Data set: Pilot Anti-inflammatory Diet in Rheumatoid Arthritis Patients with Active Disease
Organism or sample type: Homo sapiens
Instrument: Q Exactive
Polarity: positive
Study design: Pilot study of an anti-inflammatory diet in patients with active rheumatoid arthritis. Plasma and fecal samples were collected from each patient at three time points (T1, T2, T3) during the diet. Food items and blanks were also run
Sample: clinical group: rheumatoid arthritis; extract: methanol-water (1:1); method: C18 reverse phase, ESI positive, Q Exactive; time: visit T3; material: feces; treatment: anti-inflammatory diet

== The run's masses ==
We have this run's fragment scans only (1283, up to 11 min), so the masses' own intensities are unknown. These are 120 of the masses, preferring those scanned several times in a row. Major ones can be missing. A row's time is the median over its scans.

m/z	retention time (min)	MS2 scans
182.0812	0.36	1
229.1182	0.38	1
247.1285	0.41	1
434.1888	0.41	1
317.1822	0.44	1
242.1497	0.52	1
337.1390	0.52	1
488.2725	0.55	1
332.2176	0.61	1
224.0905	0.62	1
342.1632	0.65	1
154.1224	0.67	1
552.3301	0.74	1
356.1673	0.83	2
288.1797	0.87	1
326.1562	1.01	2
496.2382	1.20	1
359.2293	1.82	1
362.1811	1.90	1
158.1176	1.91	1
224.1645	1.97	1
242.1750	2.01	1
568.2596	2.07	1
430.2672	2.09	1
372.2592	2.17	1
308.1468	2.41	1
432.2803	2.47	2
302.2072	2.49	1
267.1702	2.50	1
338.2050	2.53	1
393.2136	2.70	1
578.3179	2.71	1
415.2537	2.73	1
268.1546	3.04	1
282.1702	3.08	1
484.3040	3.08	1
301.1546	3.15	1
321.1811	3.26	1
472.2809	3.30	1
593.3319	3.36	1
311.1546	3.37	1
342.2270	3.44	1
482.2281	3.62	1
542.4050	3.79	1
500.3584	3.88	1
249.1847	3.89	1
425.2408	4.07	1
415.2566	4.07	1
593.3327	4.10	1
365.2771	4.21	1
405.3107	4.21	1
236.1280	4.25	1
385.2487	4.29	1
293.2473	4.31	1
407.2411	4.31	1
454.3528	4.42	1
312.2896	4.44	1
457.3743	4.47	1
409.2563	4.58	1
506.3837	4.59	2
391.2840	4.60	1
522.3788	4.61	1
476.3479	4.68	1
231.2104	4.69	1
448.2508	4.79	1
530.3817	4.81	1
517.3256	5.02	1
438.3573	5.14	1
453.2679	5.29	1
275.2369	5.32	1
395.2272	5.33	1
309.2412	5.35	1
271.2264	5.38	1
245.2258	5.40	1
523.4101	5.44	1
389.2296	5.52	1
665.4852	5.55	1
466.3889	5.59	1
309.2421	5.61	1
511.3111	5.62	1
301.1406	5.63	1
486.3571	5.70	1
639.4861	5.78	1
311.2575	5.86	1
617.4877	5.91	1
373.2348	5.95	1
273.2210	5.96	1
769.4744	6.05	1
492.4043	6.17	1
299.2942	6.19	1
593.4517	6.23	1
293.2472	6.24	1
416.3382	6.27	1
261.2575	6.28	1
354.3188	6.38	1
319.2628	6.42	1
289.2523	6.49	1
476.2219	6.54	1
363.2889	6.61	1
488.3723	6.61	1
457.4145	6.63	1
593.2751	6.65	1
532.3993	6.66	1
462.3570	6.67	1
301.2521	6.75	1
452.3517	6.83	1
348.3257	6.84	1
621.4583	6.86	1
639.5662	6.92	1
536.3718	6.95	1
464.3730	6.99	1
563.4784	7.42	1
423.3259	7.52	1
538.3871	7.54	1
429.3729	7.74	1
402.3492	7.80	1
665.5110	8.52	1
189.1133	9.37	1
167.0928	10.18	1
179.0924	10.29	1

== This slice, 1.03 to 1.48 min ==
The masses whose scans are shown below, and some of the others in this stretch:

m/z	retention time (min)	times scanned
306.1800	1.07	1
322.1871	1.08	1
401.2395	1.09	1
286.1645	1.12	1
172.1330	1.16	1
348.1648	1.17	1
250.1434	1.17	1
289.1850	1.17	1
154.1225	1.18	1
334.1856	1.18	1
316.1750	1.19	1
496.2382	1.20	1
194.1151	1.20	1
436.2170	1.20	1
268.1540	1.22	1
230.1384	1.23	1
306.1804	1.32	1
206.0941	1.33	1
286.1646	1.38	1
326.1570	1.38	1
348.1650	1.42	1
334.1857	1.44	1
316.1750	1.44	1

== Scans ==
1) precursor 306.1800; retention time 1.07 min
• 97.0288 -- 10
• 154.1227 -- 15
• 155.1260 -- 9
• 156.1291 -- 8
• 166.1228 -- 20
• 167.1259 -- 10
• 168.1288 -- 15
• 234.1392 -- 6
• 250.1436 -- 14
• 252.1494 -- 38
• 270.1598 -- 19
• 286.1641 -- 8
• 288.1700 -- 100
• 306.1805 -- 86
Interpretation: Losses from the precursor: H2O to 288.1700, 2 H2O to 270.1598, 3 H2O to 252.1494. Ranked ion formulas (unconfirmed): C16H24N3O3+ 0.73. The first would be C16H23N3O3 as [M+H]+. Assuming C16H24N3O3+: assigned product ions: 288.1700 C16H22N3O2+, 270.1598 C16H20N3O+, 252.1494 C16H18N3+, 250.1436 C14H20NO3+, 166.1228 C10H16NO+, 154.1227 C9H16NO+, 97.0288 C5H5O2+.

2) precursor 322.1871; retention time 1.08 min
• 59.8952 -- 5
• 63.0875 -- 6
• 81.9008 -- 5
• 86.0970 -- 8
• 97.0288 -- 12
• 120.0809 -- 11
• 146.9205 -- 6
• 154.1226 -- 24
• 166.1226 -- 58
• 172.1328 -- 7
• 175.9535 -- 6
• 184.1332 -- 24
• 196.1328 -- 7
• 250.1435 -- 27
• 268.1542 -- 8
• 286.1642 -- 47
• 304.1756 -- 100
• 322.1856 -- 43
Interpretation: Ion C14H28NO7+, likely [M+H]+ of C14H27NO7; structure open.
Peaks:
  322.1856 C14H28NO7+ precursor
  304.1756 C14H26NO6+ loss of H2O
  268.1542 C14H22NO4+ loss of 3 H2O
  250.1435 C14H20NO3+
  196.1328 C11H18NO2+
  184.1332 C10H18NO2+
  172.1328 C9H18NO2+
  166.1226 C10H16NO+
  154.1226 C9H16NO+
  120.0809 C8H10N+
  97.0288 C5H5O2+
  86.0970 C5H12N+

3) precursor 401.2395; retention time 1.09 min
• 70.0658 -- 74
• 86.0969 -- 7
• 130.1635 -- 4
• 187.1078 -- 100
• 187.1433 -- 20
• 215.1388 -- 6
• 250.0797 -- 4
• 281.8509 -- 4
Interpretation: Ion C18H33N4O6+, likely [M+H]+ of C18H32N4O6; structure open. Class: Polypeptides.
Candidates for C18H32N4O6 [M+H]+, with the chance of each:
  CCC(C)C(NC(=O)C(N)C(C)O)C(=O)N1CCCC1C(=O)NC(C)C(=O)O (in silico), p=8%
  CC(C)CC(NC(=O)C(N)C(C)O)C(=O)N1CCCC1C(=O)NC(C)C(=O)O (in silico), p=6%
  not listed, p=86%
Peaks:
  215.1388 C10H19N2O3+
  187.1078 C8H15N2O3+
  86.0969 C5H12N+
  70.0658 C4H8N+

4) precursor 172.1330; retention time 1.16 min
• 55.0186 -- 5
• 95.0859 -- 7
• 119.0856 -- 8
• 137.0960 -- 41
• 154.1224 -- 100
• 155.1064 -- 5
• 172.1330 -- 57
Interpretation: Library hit: gabapentin; C9H17NO2; [M+H]+; NCC1(CC(=O)O)CCCCC1. Isomers are not excluded.
Peaks:
  172.1330 C9H18NO2+ precursor
  155.1064 C9H15O2+ loss of NH3
  154.1224 C9H16NO+ loss of H2O
  137.0960 C9H13O+ loss of H2O + NH3
  119.0856 C9H11+ loss of 2 H2O + NH3
  95.0859 C7H11+ loss of C2H7NO2
  55.0186 C3H3O+

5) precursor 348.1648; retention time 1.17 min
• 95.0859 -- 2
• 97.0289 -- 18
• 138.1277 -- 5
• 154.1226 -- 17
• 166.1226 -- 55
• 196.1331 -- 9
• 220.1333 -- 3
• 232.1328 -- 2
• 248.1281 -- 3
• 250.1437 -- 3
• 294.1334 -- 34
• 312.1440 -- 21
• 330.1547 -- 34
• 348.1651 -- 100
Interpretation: Composition C15H26NO8+; not identified further.
Peaks:
  348.1651 C15H26NO8+ precursor
  330.1547 C15H24NO7+ loss of H2O
  312.1440 C15H22NO6+ loss of 2 H2O
  294.1334 C15H20NO5+ loss of 3 H2O
  250.1437 C14H20NO3+
  248.1281 C14H18NO3+
  232.1328 C14H18NO2+
  220.1333 C13H18NO2+
  196.1331 C11H18NO2+
  166.1226 C10H16NO+
  154.1226 C9H16NO+
  138.1277 C9H16N+
  97.0289 C5H5O2+
  95.0859 C7H11+

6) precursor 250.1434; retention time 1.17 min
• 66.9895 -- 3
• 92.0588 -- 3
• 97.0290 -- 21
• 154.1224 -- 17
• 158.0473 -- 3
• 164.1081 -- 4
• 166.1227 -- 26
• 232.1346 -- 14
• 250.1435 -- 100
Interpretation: Composition C14H20NO3+; not identified further.
Peaks:
  250.1435 C14H20NO3+ precursor
  166.1227 C10H16NO+ loss of C4H4O2
  164.1081 C10H14NO+ loss of C4H6O2
  154.1224 C9H16NO+ loss of C5H4O2
  97.0290 C5H5O2+

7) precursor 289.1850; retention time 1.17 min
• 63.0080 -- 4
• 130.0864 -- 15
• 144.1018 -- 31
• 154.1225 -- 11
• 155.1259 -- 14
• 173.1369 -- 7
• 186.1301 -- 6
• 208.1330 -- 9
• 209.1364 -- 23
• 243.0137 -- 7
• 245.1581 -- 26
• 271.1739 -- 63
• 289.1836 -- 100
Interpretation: By mass alone: 154.1225 C9H16NO+, 144.1018 C7H14NO2+.

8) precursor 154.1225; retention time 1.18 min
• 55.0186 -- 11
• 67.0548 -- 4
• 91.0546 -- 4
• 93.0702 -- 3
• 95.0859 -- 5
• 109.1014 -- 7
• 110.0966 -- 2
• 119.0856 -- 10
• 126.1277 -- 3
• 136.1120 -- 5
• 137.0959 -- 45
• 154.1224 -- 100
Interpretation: Composition C9H16NO+; not identified further.
Peaks:
  154.1224 C9H16NO+ precursor
  137.0959 C9H13O+ loss of NH3
  136.1120 C9H14N+ loss of H2O
  126.1277 C8H16N+ loss of CO
  119.0856 C9H11+ loss of H2O + NH3
  110.0966 C7H12N+ loss of C2H4O
  109.1014 C8H13+ loss of CH3NO
  95.0859 C7H11+ loss of C2H5NO
  93.0702 C7H9+ loss of C2H7NO
  91.0546 C7H7+
  67.0548 C5H7+ loss of C4H9NO
  55.0186 C3H3O+ loss of C6H13N

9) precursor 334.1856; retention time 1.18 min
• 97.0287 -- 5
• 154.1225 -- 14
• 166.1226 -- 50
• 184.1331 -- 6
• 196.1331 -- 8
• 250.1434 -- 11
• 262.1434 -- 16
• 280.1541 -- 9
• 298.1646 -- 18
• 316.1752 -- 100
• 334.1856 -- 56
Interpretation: Ion C15H28NO7+, likely [M+H]+ of C15H27NO7; structure open.
Peaks:
  334.1856 C15H28NO7+ precursor
  316.1752 C15H26NO6+ loss of H2O
  298.1646 C15H24NO5+ loss of 2 H2O
  280.1541 C15H22NO4+ loss of 3 H2O
  262.1434 C15H20NO3+
  250.1434 C14H20NO3+
  196.1331 C11H18NO2+
  184.1331 C10H18NO2+
  166.1226 C10H16NO+
  154.1225 C9H16NO+
  97.0287 C5H5O2+

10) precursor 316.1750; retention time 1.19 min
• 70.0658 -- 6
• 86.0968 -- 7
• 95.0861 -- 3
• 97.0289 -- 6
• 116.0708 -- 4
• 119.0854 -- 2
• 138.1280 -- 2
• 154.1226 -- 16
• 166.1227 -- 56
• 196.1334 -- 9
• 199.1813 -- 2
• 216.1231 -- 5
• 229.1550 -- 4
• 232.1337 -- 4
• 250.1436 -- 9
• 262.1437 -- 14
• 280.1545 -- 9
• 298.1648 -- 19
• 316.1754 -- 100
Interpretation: Composition C15H26NO6+; not identified further.
Peaks:
  316.1754 C15H26NO6+ precursor
  298.1648 C15H24NO5+ loss of H2O
  280.1545 C15H22NO4+ loss of 2 H2O
  262.1437 C15H20NO3+ loss of 3 H2O
  250.1436 C14H20NO3+
  232.1337 C14H18NO2+
  216.1231 C10H18NO4+
  196.1334 C11H18NO2+
  166.1227 C10H16NO+
  154.1226 C9H16NO+
  138.1280 C9H16N+
  119.0854 C9H11+
  116.0708 C5H10NO2+
  97.0289 C5H5O2+
  95.0861 C7H11+
  86.0968 C5H12N+
  70.0658 C4H8N+

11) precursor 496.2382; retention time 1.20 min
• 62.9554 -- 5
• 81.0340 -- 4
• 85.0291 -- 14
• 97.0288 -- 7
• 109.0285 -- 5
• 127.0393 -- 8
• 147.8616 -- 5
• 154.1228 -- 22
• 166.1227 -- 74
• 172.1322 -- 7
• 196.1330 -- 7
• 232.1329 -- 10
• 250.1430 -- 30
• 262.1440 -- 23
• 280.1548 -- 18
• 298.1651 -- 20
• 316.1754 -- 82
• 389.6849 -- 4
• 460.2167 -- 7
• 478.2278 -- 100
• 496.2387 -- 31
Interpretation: Ion C21H38NO12+, likely [M+H]+ of C21H37NO12; structure open. Class: Organooxygen compounds.
Peaks:
  496.2387 C21H38NO12+ precursor
  478.2278 C21H36NO11+ loss of H2O
  460.2167 C21H34NO10+ loss of 2 H2O
  316.1754 C15H26NO6+
  298.1651 C15H24NO5+
  262.1440 C15H20NO3+
  232.1329 C14H18NO2+
  196.1330 C11H18NO2+
  166.1227 C10H16NO+
  154.1228 C9H16NO+
  127.0393 C6H7O3+
  109.0285 C6H5O2+
  97.0288 C5H5O2+
  85.0291 C4H5O2+
  81.0340 C5H5O+

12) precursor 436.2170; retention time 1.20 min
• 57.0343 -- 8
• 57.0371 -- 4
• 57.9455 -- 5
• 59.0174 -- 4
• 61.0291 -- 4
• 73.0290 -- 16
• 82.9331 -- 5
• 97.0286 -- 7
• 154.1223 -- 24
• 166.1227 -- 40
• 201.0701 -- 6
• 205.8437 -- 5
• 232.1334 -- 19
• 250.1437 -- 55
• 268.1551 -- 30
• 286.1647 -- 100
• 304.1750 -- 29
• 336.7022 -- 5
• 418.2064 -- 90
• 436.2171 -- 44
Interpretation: Ion C19H34NO10+, likely [M+H]+ of C19H33NO10; structure open.
Peaks:
  436.2171 C19H34NO10+ precursor
  418.2064 C19H32NO9+ loss of H2O
  304.1750 C14H26NO6+
  286.1647 C14H24NO5+
  268.1551 C14H22NO4+
  232.1334 C14H18NO2+
  201.0701 C16H9+
  166.1227 C10H16NO+
  154.1223 C9H16NO+
  97.0286 C5H5O2+
  73.0290 C3H5O2+
  61.0291 C2H5O2+
  57.0343 C3H5O+

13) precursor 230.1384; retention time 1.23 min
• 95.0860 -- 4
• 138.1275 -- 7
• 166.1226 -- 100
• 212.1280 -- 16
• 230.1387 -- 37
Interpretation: Ion C11H20NO4+, likely [M+H]+ of C11H19NO4; structure open. Class: Carboxylic acids and derivatives.
Candidates for C11H19NO4 [M+H]+, with the chance of each:
  O=C(O)CNCC1(CC(=O)O)CCCCC1 (in silico), p=13%
  CCCCCCC(=CC(=O)O)NCC(=O)O (in silico), p=3%
  not listed, p=84%
Peaks:
  230.1387 C11H20NO4+ precursor
  212.1280 C11H18NO3+ loss of H2O
  166.1226 C10H16NO+ loss of CH2O2 + H2O
  138.1275 C9H16N+ loss of C2H4O4
  95.0860 C7H11+

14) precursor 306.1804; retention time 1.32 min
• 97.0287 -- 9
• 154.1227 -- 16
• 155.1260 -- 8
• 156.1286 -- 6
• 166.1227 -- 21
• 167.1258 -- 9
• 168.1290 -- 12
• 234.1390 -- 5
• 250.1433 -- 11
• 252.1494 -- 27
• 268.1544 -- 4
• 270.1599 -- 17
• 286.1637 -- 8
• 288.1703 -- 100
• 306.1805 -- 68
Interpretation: Losses from the precursor: H2O to 288.1703, 2 H2O to 270.1599, 3 H2O to 252.1494. Ranked ion formulas (unconfirmed): C16H24N3O3+ 0.88. The first would be C16H23N3O3 as [M+H]+. Assuming C16H24N3O3+: assigned ions: 288.1703 C16H22N3O2+, 270.1599 C16H20N3O+, 252.1494 C16H18N3+, 250.1433 C14H20NO3+, 166.1227 C10H16NO+, 154.1227 C9H16NO+, 97.0287 C5H5O2+.

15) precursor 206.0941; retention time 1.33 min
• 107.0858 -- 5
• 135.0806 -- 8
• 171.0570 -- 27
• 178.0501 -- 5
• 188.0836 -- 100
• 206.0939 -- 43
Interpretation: Tentative composition C9H17ClNO2+.
Peaks:
  206.0939 C9H17ClNO2+ precursor
  188.0836 C9H15ClNO+ loss of H2O
  171.0570 C9H12ClO+ loss of H2O + NH3
  107.0858 C8H11+

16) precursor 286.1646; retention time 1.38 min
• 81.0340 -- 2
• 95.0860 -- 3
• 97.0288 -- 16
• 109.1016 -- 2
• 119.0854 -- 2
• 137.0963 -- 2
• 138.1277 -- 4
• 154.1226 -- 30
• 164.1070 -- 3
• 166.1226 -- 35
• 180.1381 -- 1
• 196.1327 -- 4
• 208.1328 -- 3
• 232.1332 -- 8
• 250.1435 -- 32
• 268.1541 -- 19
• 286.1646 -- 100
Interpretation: Ion C14H24NO5+, likely [M+H]+ of C14H23NO5; structure open.
Peaks:
  286.1646 C14H24NO5+ precursor
  268.1541 C14H22NO4+ loss of H2O
  250.1435 C14H20NO3+ loss of 2 H2O
  232.1332 C14H18NO2+ loss of 3 H2O
  208.1328 C12H18NO2+ loss of C2H6O3
  196.1327 C11H18NO2+ loss of C3H6O3
  180.1381 C11H18NO+
  166.1226 C10H16NO+
  164.1070 C10H14NO+
  154.1226 C9H16NO+
  138.1277 C9H16N+
  137.0963 C9H13O+
  119.0854 C9H11+
  109.1016 C8H13+
  97.0288 C5H5O2+
  95.0860 C7H11+
  81.0340 C5H5O+

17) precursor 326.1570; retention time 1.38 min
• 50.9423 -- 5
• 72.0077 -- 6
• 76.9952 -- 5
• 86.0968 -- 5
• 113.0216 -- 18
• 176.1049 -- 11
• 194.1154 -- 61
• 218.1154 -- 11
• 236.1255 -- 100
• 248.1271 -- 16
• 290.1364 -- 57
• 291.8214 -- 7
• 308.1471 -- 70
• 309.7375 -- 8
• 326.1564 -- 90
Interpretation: Ion C14H25NNaO6+, likely [M+Na]+ of C14H25NO6; structure open.
Candidates for C14H25NO6 [M+Na]+, with the chance of each:
  CC(C)CC1CC(=O)N(CC2(O)OCC(O)C(O)C2O)C1, p=29%
  not listed, p=71%
Peaks:
  326.1564 C14H25NNaO6+ precursor
  308.1471 C14H23NNaO5+ loss of H2O
  236.1255 C11H19NNaO3+ loss of C3H6O3
  218.1154 C11H17NNaO2+
  194.1154 C9H17NNaO2+
  176.1049 C9H15NNaO+
  113.0216 C3H6NaO3+
  86.0968 C5H12N+
  72.0077 C2H2NO2+

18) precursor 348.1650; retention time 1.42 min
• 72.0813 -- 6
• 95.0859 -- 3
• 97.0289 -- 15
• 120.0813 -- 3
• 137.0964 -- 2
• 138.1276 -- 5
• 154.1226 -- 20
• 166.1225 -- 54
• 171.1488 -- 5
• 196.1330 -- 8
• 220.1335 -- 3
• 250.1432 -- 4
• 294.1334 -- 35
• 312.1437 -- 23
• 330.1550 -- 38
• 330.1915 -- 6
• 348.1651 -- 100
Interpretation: Composition C15H26NO8+; not identified further.
Peaks:
  348.1651 C15H26NO8+ precursor
  330.1550 C15H24NO7+ loss of H2O
  312.1437 C15H22NO6+ loss of 2 H2O
  294.1334 C15H20NO5+ loss of 3 H2O
  250.1432 C14H20NO3+
  220.1335 C13H18NO2+
  196.1330 C11H18NO2+
  166.1225 C10H16NO+
  154.1226 C9H16NO+
  138.1276 C9H16N+
  137.0964 C9H13O+
  120.0813 C8H10N+
  97.0289 C5H5O2+
  95.0859 C7H11+
  72.0813 C4H10N+

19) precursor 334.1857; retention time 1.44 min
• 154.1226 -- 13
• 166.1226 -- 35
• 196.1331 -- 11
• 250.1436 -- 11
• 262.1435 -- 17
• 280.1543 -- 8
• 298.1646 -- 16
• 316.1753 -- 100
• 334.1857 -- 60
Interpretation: Ion C15H28NO7+, likely [M+H]+ of C15H27NO7; structure open.
Peaks:
  334.1857 C15H28NO7+ precursor
  316.1753 C15H26NO6+ loss of H2O
  298.1646 C15H24NO5+ loss of 2 H2O
  280.1543 C15H22NO4+ loss of 3 H2O
  262.1435 C15H20NO3+
  250.1436 C14H20NO3+
  196.1331 C11H18NO2+
  166.1226 C10H16NO+
  154.1226 C9H16NO+

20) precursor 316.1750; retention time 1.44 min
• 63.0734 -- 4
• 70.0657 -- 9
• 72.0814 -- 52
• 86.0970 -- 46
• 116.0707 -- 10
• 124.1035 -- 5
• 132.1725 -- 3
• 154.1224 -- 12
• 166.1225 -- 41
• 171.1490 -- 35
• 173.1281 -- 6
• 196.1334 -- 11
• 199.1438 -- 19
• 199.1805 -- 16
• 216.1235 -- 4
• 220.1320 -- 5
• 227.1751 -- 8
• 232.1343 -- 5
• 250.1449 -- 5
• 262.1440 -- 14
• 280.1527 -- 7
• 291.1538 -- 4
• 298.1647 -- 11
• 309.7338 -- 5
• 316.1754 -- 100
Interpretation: Tentative composition C15H26NO6+.
Peaks:
  316.1754 C15H26NO6+ precursor
  298.1647 C15H24NO5+ loss of H2O
  262.1440 C15H20NO3+ loss of 3 H2O
  250.1449 C14H20NO3+
  232.1343 C14H18NO2+
  216.1235 C10H18NO4+
  196.1334 C11H18NO2+
  166.1225 C10H16NO+
  154.1224 C9H16NO+
  116.0707 C5H10NO2+
  86.0970 C5H12N+
  72.0814 C4H10N+
  70.0657 C4H8N+

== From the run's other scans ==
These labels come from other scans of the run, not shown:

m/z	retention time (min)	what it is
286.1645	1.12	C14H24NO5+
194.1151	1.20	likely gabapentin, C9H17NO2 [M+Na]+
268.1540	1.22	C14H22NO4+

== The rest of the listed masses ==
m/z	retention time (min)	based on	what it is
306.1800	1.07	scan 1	unassigned
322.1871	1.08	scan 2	probably C14H27NO7 [M+H]+
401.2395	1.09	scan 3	probably C18H32N4O6 [M+H]+
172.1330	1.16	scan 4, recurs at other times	putatively gabapentin, C9H17NO2 [M+H]+ (perhaps background, or a peak's tail)
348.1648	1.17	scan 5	C15H26NO8+
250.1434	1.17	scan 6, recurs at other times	C14H20NO3+ (perhaps background, or a peak's tail)
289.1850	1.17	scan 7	unassigned
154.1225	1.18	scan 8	C9H16NO+
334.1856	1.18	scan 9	probably C15H27NO7 [M+H]+
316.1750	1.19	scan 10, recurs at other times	C15H26NO6+ (perhaps background, or a peak's tail)
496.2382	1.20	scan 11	probably C21H37NO12 [M+H]+
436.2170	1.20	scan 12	probably C19H33NO10 [M+H]+
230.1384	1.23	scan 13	probably C11H19NO4 [M+H]+
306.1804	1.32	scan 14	unassigned
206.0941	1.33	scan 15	tentatively C9H17ClNO2+
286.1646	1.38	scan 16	probably C14H23NO5 [M+H]+
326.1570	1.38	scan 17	probably C14H25NO6 [M+Na]+
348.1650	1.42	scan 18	C15H26NO8+
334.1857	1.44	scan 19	probably C15H27NO7 [M+H]+
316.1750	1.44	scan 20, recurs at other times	tentatively C15H26NO6+ (perhaps background, or a peak's tail)